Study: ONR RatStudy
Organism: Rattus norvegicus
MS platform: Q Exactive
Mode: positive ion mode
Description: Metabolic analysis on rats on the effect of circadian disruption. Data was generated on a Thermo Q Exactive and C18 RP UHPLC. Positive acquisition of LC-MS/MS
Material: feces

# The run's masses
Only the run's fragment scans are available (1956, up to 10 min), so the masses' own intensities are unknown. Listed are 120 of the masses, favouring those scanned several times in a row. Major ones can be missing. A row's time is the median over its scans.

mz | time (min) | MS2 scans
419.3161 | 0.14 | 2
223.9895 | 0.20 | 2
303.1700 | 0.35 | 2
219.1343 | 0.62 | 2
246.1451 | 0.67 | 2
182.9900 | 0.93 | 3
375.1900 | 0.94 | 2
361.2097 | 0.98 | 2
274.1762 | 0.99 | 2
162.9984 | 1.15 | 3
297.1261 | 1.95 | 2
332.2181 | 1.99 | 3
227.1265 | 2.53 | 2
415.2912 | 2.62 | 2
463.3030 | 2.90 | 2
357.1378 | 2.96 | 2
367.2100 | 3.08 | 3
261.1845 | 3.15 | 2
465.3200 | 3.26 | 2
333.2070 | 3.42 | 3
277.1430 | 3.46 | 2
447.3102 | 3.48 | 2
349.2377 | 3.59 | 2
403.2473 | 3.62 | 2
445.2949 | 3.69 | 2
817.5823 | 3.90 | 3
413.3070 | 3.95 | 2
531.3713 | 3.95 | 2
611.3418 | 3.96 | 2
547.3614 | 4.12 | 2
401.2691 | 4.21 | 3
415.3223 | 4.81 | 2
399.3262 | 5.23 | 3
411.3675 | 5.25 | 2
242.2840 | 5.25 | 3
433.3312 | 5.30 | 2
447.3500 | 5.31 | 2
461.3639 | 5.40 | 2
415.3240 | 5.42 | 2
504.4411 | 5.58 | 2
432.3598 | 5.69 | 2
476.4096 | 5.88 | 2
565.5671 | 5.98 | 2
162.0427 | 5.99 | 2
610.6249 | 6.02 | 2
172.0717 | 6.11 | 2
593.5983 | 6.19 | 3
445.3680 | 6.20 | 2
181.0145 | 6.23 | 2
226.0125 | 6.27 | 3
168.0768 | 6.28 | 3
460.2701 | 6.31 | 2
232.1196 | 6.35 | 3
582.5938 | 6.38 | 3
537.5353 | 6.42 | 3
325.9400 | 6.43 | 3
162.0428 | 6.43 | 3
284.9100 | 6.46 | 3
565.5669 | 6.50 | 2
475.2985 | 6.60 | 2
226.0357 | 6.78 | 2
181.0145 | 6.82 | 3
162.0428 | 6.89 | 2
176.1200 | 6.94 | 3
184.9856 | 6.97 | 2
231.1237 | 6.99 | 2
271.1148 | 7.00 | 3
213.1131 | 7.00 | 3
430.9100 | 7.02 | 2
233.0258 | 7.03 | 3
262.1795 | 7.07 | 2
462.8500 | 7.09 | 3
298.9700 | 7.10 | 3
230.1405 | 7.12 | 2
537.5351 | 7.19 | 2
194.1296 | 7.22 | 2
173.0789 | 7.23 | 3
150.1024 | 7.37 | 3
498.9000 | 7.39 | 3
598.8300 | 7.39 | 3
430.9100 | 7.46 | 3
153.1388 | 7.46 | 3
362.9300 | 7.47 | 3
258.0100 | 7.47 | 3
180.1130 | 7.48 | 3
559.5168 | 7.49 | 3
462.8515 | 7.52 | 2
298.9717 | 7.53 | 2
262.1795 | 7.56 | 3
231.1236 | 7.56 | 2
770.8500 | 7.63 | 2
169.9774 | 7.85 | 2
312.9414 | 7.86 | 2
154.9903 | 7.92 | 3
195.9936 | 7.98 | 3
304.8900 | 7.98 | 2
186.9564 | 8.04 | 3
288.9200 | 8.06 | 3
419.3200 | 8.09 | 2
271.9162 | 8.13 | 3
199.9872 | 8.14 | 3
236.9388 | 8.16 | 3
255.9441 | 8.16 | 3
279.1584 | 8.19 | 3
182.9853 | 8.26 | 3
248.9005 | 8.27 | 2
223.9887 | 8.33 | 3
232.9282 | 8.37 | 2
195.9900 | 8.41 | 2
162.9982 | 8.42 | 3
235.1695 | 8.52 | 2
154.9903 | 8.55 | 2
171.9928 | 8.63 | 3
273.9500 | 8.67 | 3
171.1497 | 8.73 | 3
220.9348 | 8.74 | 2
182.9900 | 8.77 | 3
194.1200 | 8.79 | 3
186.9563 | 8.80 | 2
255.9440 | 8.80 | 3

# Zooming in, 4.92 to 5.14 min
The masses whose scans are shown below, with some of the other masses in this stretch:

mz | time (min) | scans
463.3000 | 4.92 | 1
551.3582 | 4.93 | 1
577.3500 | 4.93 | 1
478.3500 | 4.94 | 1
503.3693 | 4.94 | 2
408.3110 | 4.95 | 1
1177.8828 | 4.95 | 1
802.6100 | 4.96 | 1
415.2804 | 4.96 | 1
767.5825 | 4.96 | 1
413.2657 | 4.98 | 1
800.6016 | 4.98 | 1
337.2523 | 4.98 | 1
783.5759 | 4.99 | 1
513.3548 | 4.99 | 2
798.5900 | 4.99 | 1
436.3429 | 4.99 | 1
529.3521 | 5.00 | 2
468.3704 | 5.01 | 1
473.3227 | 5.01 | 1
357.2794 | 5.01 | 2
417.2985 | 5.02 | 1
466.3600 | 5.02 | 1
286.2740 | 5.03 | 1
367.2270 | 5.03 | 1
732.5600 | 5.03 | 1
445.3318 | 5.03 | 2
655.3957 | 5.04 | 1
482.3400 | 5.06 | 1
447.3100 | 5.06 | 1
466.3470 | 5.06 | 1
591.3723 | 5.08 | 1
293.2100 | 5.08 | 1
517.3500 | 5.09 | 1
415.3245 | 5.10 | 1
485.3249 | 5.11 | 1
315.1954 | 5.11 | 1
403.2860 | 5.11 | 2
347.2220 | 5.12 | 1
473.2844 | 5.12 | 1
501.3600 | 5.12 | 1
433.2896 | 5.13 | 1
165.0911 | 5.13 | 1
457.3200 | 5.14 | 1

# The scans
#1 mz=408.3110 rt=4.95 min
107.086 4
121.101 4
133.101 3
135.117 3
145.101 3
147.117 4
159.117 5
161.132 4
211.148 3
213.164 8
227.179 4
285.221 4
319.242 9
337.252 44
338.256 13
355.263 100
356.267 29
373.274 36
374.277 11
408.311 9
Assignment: [M+NH4]+ of C24H38O4; a weak lead is 7alpha-hydroxy-3-oxo-5beta-cholan-24-oate, CC(CCC(=O)O)C1CCC2C3C(O)CC4CC(=O)CCC4(C)C3CCC12C or something close to it. (p = 0.68). Class: Steroids and steroid derivatives.
Assigned peaks:
408.311 precursor
373.274 C24H37O3+
355.263 C24H35O2+
337.252 C24H33O+
319.242 C24H31+
213.164 C16H21+
159.117 C12H15+
147.117 C11H15+
107.086 C8H11+

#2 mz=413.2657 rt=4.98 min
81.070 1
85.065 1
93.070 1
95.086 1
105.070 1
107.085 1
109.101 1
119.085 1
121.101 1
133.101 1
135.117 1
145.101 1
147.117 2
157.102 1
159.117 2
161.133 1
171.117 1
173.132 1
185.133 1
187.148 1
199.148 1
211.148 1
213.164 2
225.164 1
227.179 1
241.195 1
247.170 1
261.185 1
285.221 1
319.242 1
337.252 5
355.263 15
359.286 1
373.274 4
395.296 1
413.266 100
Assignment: Elutes with scan 1, and together they fit one molecule, C24H38O4, as [M+NH4]+ there and [M+Na]+ here. The ion is then C24H38NaO4+.
Assigned peaks:
413.266 precursor
319.242 C24H31+
261.185 C17H25O2+
247.170 C16H23O2+
241.195 C18H25+
225.164 C17H21+
213.164 C16H21+
211.148 C16H19+
199.148 C15H19+
187.148 C14H19+
185.133 C14H17+
173.132 C13H17+
161.133 C12H17+
159.117 C12H15+
157.102 C12H13+
147.117 C11H15+
145.101 C11H13+
135.117 C10H15+
133.101 C10H13+
121.101 C9H13+
119.085 C9H11+
109.101 C8H13+
107.085 C8H11+
105.070 C8H9+
95.086 C7H11+
93.070 C7H9+
81.070 C6H9+
Chance of each structure for C24H38O4 [M+Na]+:
Apocholic acid, CC(CCC(=O)O)C1CCC2=C3CCC4CC(O)CCC4(C)C3CC(O)C21C 0.21
3a,7k-chenodeoxy-cholic-acid, CC(CCC(=O)O)C1CCC2C3C(=O)CC4CC(O)CCC4(C)C3CCC12C 0.19
6beta-Hydroxy-3-oxo-5beta-cholan-24-oic Acid, CC(CCC(=O)O)C1CCC2C3CC(O)C4CC(=O)CCC4(C)C3CCC12C 0.06
3beta-Hydroxy-11-oxo-5beta-cholan-24-oic Acid, CC(CCC(=O)O)C1CCC2C3CCC4CC(O)CCC4(C)C3C(=O)CC12C 0.06
other 0.48

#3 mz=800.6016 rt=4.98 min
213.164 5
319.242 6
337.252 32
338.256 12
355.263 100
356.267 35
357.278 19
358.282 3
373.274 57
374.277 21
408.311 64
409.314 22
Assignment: Best ion formula, uncertain: C48H82NO8+. Another ion of the same compound would help confirm this. (p = 0.80).
Assigned peaks:
408.311 C24H42NO4+
373.274 C24H37O3+
357.278 C24H37O2+
355.263 C24H35O2+
337.252 C24H33O+
319.242 C24H31+
213.164 C16H21+

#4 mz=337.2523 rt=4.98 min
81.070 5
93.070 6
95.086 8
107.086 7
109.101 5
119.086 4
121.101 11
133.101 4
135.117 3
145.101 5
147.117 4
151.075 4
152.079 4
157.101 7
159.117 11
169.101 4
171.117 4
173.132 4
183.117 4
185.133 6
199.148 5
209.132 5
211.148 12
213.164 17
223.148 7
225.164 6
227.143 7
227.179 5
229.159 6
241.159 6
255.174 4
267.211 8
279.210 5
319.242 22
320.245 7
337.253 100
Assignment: Composition C24H33O+; not identified further. (p = 0.99).
Assigned peaks:
337.253 precursor
319.242 C24H31+
279.210 C21H27+
267.211 C20H27+
255.174 C18H23O+
241.159 C17H21O+
229.159 C16H21O+
227.179 C17H23+
227.143 C16H19O+
225.164 C17H21+
223.148 C17H19+
213.164 C16H21+
211.148 C16H19+
209.132 C16H17+
199.148 C15H19+
185.133 C14H17+
183.117 C14H15+
173.132 C13H17+
171.117 C13H15+
169.101 C13H13+
159.117 C12H15+
157.101 C12H13+
147.117 C11H15+
145.101 C11H13+
135.117 C10H15+
133.101 C10H13+
121.101 C9H13+
119.086 C9H11+
109.101 C8H13+
107.086 C8H11+
95.086 C7H11+
93.070 C7H9+
81.070 C6H9+

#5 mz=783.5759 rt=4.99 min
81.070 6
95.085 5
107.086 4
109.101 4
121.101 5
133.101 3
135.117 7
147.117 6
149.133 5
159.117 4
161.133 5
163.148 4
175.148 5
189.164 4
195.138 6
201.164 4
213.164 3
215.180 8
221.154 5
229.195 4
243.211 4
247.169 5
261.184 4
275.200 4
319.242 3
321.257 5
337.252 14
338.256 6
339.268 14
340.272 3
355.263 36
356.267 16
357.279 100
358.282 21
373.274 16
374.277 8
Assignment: [M+H]+ of C48H78O8; a weak lead is CC(CCC(=O)O)C1CCC2C3C(O)CC4CC(OC(=O)CCC(C)C5CCC6C7C(O)CC8CC(O)CCC8(C)C7CC(O)C56C)CCC4(C)C3CCC12C or something close to it. (p = 0.51).
Assigned peaks:
373.274 C24H37O3+
357.279 C24H37O2+
355.263 C24H35O2+
339.268 C24H35O+
337.252 C24H33O+
321.257 C24H33+
247.169 C16H23O2+
243.211 C18H27+
221.154 C14H21O2+
215.180 C16H23+
195.138 C12H19O2+
189.164 C14H21+
175.148 C13H19+
161.133 C12H17+
149.133 C11H17+
147.117 C11H15+
135.117 C10H15+
121.101 C9H13+
109.101 C8H13+
107.086 C8H11+
95.085 C7H11+
81.070 C6H9+
Chance of each structure for C48H78O8 [M+H]+:
CC(CCC(=O)O)C1CCC2C3C(O)CC4CC(OC(=O)CCC(C)C5CCC6C7C(O)CC8CC(O)CCC8(C)C7CC(O)C56C)CCC4(C)C3CCC12C 0.38
CC(CCC(=O)OC1CCC2(C)C(C1)CC(O)C1C2CC(O)C2(C)C(C(C)CCC(=O)O)CCC12)C1CCC2C3CCC4CC(O)CCC4(C)C3CC(O)C12C 0.10
CC(CCC(=O)OC1CCC2(C)C(C1)CC(O)C1C2CC(O)C2(C)C(C(C)CCC(=O)O)CCC12)C1CCC2C3C(O)CC4CC(O)CCC4(C)C3CCC12C 0.07
other 0.45

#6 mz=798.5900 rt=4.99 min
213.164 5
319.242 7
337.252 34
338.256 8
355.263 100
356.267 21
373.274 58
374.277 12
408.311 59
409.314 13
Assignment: Comes out with scan 1, and the two masses fit one molecule, C24H38O4, as [M+NH4]+ there and [2M+NH4]+ here. [2M+NH4]+ of C24H38O4; a weak lead is 7alpha-hydroxy-3-oxo-5beta-cholan-24-oate, CC(CCC(=O)O)C1CCC2C3C(O)CC4CC(=O)CCC4(C)C3CCC12C or something close to it. (p = 0.63). Class: Steroids and steroid derivatives. Another ion of the same compound would help confirm this.
Assigned peaks:
408.311 C24H42NO4+
373.274 C24H37O3+
355.263 C24H35O2+
337.252 C24H33O+
319.242 C24H31+
213.164 C16H21+

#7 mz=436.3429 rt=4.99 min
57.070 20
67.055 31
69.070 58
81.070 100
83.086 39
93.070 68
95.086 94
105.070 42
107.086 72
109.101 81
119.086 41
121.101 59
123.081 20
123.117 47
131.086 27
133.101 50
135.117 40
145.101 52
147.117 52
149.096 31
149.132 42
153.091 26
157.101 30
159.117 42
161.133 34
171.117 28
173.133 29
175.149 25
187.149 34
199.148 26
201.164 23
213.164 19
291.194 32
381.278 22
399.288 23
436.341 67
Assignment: Formula candidates: C26H46NO4+ 0.82. If right, neutral C26H45NO4, [M+H]+. Assuming C26H46NO4+: peaks explained: 291.194 C18H27O3+, 213.164 C16H21+, 201.164 C15H21+, 199.148 C15H19+, 187.149 C14H19+, 175.149 C13H19+, 173.133 C13H17+, 171.117 C13H15+, 161.133 C12H17+, 159.117 C12H15+, 157.101 C12H13+, 153.091 C9H13O2+, 149.132 C11H17+, 149.096 C10H13O+, 147.117 C11H15+, 145.101 C11H13+, 135.117 C10H15+, 133.101 C10H13+, 131.086 C10H11+, 123.117 C9H15+, 123.081 C8H11O+, 121.101 C9H13+, 119.086 C9H11+, 109.101 C8H13+, 107.086 C8H11+, 105.070 C8H9+, 95.086 C7H11+, 93.070 C7H9+, 83.086 C6H11+, 81.070 C6H9+, 69.070 C5H9+, 67.055 C5H7+, 57.070 C4H9+.

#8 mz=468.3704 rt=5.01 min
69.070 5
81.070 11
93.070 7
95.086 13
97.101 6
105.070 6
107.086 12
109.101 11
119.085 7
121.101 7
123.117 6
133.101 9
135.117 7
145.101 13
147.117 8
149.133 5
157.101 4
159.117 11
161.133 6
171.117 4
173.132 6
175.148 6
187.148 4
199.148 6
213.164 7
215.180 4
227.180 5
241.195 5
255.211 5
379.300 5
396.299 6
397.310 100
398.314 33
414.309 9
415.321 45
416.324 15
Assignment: Likely trihydroxycholestanoic acid, CC(CCCC(C)C1CCC2C3C(O)CC4CC(O)CCC4(C)C3CC(O)C12C)C(=O)O (C27H46O5, [M+NH4]+). (p = 0.77). Class: Steroids and steroid derivatives.
Assigned peaks:
415.321 C27H43O3+
397.310 C27H41O2+
379.300 C27H39O+
255.211 C19H27+
241.195 C18H25+
227.180 C17H23+
215.180 C16H23+
213.164 C16H21+
199.148 C15H19+
187.148 C14H19+
175.148 C13H19+
173.132 C13H17+
171.117 C13H15+
161.133 C12H17+
159.117 C12H15+
157.101 C12H13+
149.133 C11H17+
147.117 C11H15+
145.101 C11H13+
135.117 C10H15+
133.101 C10H13+
123.117 C9H15+
121.101 C9H13+
119.085 C9H11+
109.101 C8H13+
107.086 C8H11+
105.070 C8H9+
97.101 C7H13+
95.086 C7H11+
93.070 C7H9+
81.070 C6H9+
69.070 C5H9+
Chance of each structure for C27H46O5 [M+NH4]+:
trihydroxycholestanoic acid, CC(CCCC(C)C1CCC2C3C(O)CC4CC(O)CCC4(C)C3CC(O)C12C)C(=O)O 0.77
CC(CCCC(C)C1CC(O)C2C3C(O)CC4CC(O)CCC4(C)C3CCC12C)C(=O)O 0.03
other 0.20

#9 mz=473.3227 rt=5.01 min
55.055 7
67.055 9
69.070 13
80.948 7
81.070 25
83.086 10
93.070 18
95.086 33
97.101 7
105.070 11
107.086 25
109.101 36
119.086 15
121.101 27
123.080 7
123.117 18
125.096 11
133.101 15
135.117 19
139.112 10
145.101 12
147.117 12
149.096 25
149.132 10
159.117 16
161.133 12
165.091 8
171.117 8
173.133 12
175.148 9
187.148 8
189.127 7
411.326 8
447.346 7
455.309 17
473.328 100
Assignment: Comes out with scan 8, and together they fit one molecule, C27H46O5, as [M+NH4]+ there and [M+Na]+ here. Likely trihydroxycholestanoic acid, CC(CCCC(C)C1CCC2C3C(O)CC4CC(O)CCC4(C)C3CC(O)C12C)C(=O)O (C27H46O5, [M+Na]+). (p = 0.72). Class: Steroids and steroid derivatives. Another ion of the same compound would help confirm this.
Assigned peaks:
473.328 precursor
411.326 C26H44NaO2+
189.127 C13H17O+
187.148 C14H19+
175.148 C13H19+
173.133 C13H17+
171.117 C13H15+
165.091 C10H13O2+
161.133 C12H17+
159.117 C12H15+
149.132 C11H17+
149.096 C10H13O+
147.117 C11H15+
145.101 C11H13+
139.112 C9H15O+
135.117 C10H15+
133.101 C10H13+
125.096 C8H13O+
123.117 C9H15+
123.080 C8H11O+
121.101 C9H13+
119.086 C9H11+
109.101 C8H13+
107.086 C8H11+
105.070 C8H9+
97.101 C7H13+
95.086 C7H11+
93.070 C7H9+
83.086 C6H11+
81.070 C6H9+
69.070 C5H9+
67.055 C5H7+
55.055 C4H7+

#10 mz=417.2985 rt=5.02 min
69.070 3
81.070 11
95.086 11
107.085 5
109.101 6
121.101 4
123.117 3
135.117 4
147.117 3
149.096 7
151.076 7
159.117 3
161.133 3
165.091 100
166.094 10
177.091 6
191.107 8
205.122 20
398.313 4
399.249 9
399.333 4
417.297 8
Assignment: C26H41O4+; most likely C26H40O4 as [M+H]+. No structure assigned. (p = 0.73).
Assigned peaks:
417.297 precursor
205.122 C13H17O2+
191.107 C12H15O2+
177.091 C11H13O2+
165.091 C10H13O2+
151.076 C9H11O2+
149.096 C10H13O+
135.117 C10H15+
121.101 C9H13+
109.101 C8H13+
107.085 C8H11+
95.086 C7H11+
81.070 C6H9+

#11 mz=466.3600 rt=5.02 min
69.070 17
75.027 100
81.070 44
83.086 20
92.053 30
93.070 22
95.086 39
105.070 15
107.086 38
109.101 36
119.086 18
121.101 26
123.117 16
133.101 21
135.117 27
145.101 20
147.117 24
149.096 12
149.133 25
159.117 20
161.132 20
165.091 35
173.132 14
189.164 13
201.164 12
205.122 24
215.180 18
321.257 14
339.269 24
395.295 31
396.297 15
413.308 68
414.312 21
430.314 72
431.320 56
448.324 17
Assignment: Fragments with one fitting formula: 173.132 C13H17+, 161.132 C12H17+, 159.117 C12H15+, 149.133 C11H17+, 147.117 C11H15+, 145.101 C11H13+, 135.117 C10H15+, 133.101 C10H13+, 123.117 C9H15+, 121.101 C9H13+, 119.086 C9H11+, 109.101 C8H13+, 107.086 C8H11+, 105.070 C8H9+, 95.086 C7H11+, 93.070 C7H9+, 83.086 C6H11+, 81.070 C6H9+, 69.070 C5H9+.

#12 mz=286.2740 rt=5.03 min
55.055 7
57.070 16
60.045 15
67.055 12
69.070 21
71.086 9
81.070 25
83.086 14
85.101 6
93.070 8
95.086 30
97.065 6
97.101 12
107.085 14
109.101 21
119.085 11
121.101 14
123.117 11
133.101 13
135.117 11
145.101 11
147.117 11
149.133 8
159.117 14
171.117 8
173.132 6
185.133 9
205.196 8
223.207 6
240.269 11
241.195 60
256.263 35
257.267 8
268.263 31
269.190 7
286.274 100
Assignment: C17H36NO2+; most likely C17H35NO2 as [M+H]+. No structure assigned. (p = 0.71).
Assigned peaks:
286.274 precursor
268.263 C17H34NO+
256.263 C16H34NO+
240.269 C16H34N+
223.207 C15H27O+
205.196 C15H25+
149.133 C11H17+
147.117 C11H15+
135.117 C10H15+
133.101 C10H13+
123.117 C9H15+
121.101 C9H13+
119.085 C9H11+
109.101 C8H13+
107.085 C8H11+
97.101 C7H13+
97.065 C6H9O+
95.086 C7H11+
93.070 C7H9+
85.101 C6H13+
83.086 C6H11+
81.070 C6H9+
71.086 C5H11+
69.070 C5H9+
67.055 C5H7+
60.045 C2H6NO+
57.070 C4H9+
55.055 C4H7+

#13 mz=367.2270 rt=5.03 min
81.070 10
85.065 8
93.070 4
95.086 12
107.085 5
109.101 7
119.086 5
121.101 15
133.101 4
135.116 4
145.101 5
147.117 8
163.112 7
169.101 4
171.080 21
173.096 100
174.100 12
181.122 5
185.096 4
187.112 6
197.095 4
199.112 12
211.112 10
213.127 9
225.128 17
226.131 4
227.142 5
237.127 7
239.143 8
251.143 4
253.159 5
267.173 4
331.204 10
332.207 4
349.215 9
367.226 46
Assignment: Composition C24H31O3+; not identified further. (p = 1.00). Class: Steroids and steroid derivatives.
Assigned peaks:
367.226 precursor
349.215 C24H29O2+
331.204 C24H27O+
253.159 C18H21O+
251.143 C18H19O+
239.143 C17H19O+
237.127 C17H17O+
227.142 C16H19O+
225.128 C16H17O+
213.127 C15H17O+
211.112 C15H15O+
199.112 C14H15O+
187.112 C13H15O+
181.122 C11H17O2+
173.096 C12H13O+
171.080 C12H11O+
163.112 C11H15O+
147.117 C11H15+
145.101 C11H13+
121.101 C9H13+
119.086 C9H11+
109.101 C8H13+
107.085 C8H11+
95.086 C7H11+
93.070 C7H9+
85.065 C5H9O+
81.070 C6H9+

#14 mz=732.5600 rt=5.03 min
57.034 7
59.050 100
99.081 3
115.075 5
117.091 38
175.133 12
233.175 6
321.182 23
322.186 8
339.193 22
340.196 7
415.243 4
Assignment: Fragments with one fitting formula: 59.050 C3H7O+, 57.034 C3H5O+.

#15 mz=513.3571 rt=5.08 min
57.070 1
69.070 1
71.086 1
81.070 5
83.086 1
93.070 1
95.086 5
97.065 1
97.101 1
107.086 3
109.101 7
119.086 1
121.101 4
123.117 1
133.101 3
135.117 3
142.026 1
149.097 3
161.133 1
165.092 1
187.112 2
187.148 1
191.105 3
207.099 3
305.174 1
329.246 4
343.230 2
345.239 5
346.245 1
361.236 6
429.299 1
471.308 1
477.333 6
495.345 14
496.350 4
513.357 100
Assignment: Best ion formula, uncertain: C32H49O5+. This scan alone may not settle the call. (p = 0.79).
Assigned peaks:
513.357 precursor
495.345 C32H47O4+
477.333 C32H45O3+
471.308 C29H43O5+
429.299 C27H41O4+
361.236 C22H33O4+
329.246 C22H33O2+
305.174 C18H25O4+
187.148 C14H19+
187.112 C13H15O+
165.092 C10H13O2+
161.133 C12H17+
149.097 C10H13O+
135.117 C10H15+
133.101 C10H13+
123.117 C9H15+
121.101 C9H13+
119.086 C9H11+
109.101 C8H13+
107.086 C8H11+
97.101 C7H13+
97.065 C6H9O+
95.086 C7H11+
93.070 C7H9+
83.086 C6H11+
81.070 C6H9+
71.086 C5H11+
69.070 C5H9+
57.070 C4H9+
Chance of each structure for C32H48O5 [M+H]+:
AKBA, CC(=O)OC1CCC2(C)C(CCC3(C)C2C(=O)C=C2C4C(C)C(C)CCC4(C)CCC23C)C1(C)C(=O)O 0.25
other 0.75

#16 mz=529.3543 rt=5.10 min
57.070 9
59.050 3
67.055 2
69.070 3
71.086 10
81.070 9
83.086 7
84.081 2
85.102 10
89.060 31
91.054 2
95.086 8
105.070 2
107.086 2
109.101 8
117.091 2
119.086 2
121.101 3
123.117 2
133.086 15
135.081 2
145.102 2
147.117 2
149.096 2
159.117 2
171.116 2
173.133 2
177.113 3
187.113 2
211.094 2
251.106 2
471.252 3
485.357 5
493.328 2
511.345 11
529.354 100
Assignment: Best ion formula, uncertain: C30H50NaO6+. This scan alone may not settle the call. (p = 0.73).
Assigned peaks:
529.354 precursor
485.357 C29H50NaO4+
211.094 C9H16NaO4+
187.113 C13H15O+
173.133 C13H17+
171.116 C13H15+
159.117 C12H15+
149.096 C10H13O+
147.117 C11H15+
145.102 C11H13+
135.081 C9H11O+
123.117 C9H15+
121.101 C9H13+
119.086 C9H11+
117.091 C6H13O2+
109.101 C8H13+
107.086 C8H11+
105.070 C8H9+
95.086 C7H11+
91.054 C7H7+
85.102 C6H13+
83.086 C6H11+
81.070 C6H9+
71.086 C5H11+
69.070 C5H9+
67.055 C5H7+
59.050 C3H7O+
57.070 C4H9+

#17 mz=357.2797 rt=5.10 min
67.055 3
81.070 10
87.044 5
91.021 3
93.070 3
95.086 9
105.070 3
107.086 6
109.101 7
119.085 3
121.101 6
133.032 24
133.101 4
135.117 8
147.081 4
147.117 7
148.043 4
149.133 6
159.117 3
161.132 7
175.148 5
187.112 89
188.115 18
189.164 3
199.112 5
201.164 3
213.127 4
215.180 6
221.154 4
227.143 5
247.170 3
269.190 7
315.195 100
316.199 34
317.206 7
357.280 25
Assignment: Best ion formula, uncertain: C24H37O2+. Much of the strong signal is not assigned to this ion.

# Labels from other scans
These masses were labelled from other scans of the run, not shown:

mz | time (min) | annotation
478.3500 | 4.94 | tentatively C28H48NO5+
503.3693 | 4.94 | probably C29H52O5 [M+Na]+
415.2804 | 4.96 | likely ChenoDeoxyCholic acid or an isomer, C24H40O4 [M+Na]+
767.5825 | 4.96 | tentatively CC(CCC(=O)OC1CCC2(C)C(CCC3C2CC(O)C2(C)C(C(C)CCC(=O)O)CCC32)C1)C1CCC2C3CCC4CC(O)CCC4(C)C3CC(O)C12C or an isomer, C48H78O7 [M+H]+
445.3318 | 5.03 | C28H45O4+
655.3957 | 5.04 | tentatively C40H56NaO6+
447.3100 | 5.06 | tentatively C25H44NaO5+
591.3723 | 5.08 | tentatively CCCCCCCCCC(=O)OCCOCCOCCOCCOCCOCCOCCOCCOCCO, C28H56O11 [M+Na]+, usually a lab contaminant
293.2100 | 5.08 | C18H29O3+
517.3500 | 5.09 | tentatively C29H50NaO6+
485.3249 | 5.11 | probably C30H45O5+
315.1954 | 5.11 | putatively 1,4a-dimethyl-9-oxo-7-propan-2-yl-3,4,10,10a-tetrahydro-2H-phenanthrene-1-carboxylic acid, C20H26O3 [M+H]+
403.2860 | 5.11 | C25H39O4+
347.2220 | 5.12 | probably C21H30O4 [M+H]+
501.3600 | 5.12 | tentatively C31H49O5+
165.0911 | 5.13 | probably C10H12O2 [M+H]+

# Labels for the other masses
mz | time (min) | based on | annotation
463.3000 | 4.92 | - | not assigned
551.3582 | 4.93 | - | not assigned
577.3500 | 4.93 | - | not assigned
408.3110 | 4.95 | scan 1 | tentatively 7alpha-hydroxy-3-oxo-5beta-cholan-24-oate or an isomer, C24H38O4 [M+NH4]+
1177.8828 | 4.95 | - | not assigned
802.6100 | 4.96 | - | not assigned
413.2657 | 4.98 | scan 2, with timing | probably [M+Na]+ of the molecule that gives 408.3110 (tentatively 7alpha-hydroxy-3-oxo-5beta-cholan-24-oate or an isomer)
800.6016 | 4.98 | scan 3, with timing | probably [M+NH4]+ of the molecule that gives 783.5759 (C48H78O8)
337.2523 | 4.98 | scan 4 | C24H33O+
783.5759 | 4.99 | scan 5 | tentatively CC(CCC(=O)O)C1CCC2C3C(O)CC4CC(OC(=O)CCC(C)C5CCC6C7C(O)CC8CC(O)CCC8(C)C7CC(O)C56C)CCC4(C)C3CCC12C or an isomer, C48H78O8 [M+H]+
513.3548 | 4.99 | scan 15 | tentatively C32H49O5+
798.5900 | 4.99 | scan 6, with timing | probably [2M+NH4]+ of the molecule that gives 408.3110 (tentatively 7alpha-hydroxy-3-oxo-5beta-cholan-24-oate or an isomer)
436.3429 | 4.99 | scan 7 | not assigned
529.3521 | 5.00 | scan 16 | tentatively C30H50NaO6+
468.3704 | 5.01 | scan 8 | likely trihydroxycholestanoic acid, C27H46O5 [M+NH4]+
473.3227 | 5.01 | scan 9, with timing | probably [M+Na]+ of the molecule that gives 468.3704 (likely trihydroxycholestanoic acid)
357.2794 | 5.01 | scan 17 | tentatively C24H37O2+ (the spectrum may be mixed)
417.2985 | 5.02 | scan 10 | probably C26H40O4 [M+H]+
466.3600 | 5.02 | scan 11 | not assigned
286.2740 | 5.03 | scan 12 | probably C17H35NO2 [M+H]+
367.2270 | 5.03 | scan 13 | C24H31O3+
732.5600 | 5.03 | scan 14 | not assigned
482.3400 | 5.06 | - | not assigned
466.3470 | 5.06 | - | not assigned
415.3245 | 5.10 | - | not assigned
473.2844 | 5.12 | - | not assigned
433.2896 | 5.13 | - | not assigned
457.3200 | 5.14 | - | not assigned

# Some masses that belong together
- At 4.95 min, 3 masses probably come from one molecule, tentatively 7alpha-hydroxy-3-oxo-5beta-cholan-24-oate or an isomer (C24H38O4): 408.3110 [M+NH4]+, 413.2657 [M+Na]+ and 798.5900 [2M+NH4]+.
- At 4.99 min, 2 masses probably come from one molecule, tentatively CC(CCC(=O)O)C1CCC2C3C(O)CC4CC(OC(=O)CCC(C)C5CCC6C7C(O)CC8CC(O)CCC8(C)C7CC(O)C56C)CCC4(C)C3CCC12C or an isomer (C48H78O8): 783.5759 [M+H]+ and 800.6016 [M+NH4]+.
- At 5.01 min, 2 masses probably come from one molecule, likely trihydroxycholestanoic acid (C27H46O5): 468.3704 [M+NH4]+ and 473.3227 [M+Na]+.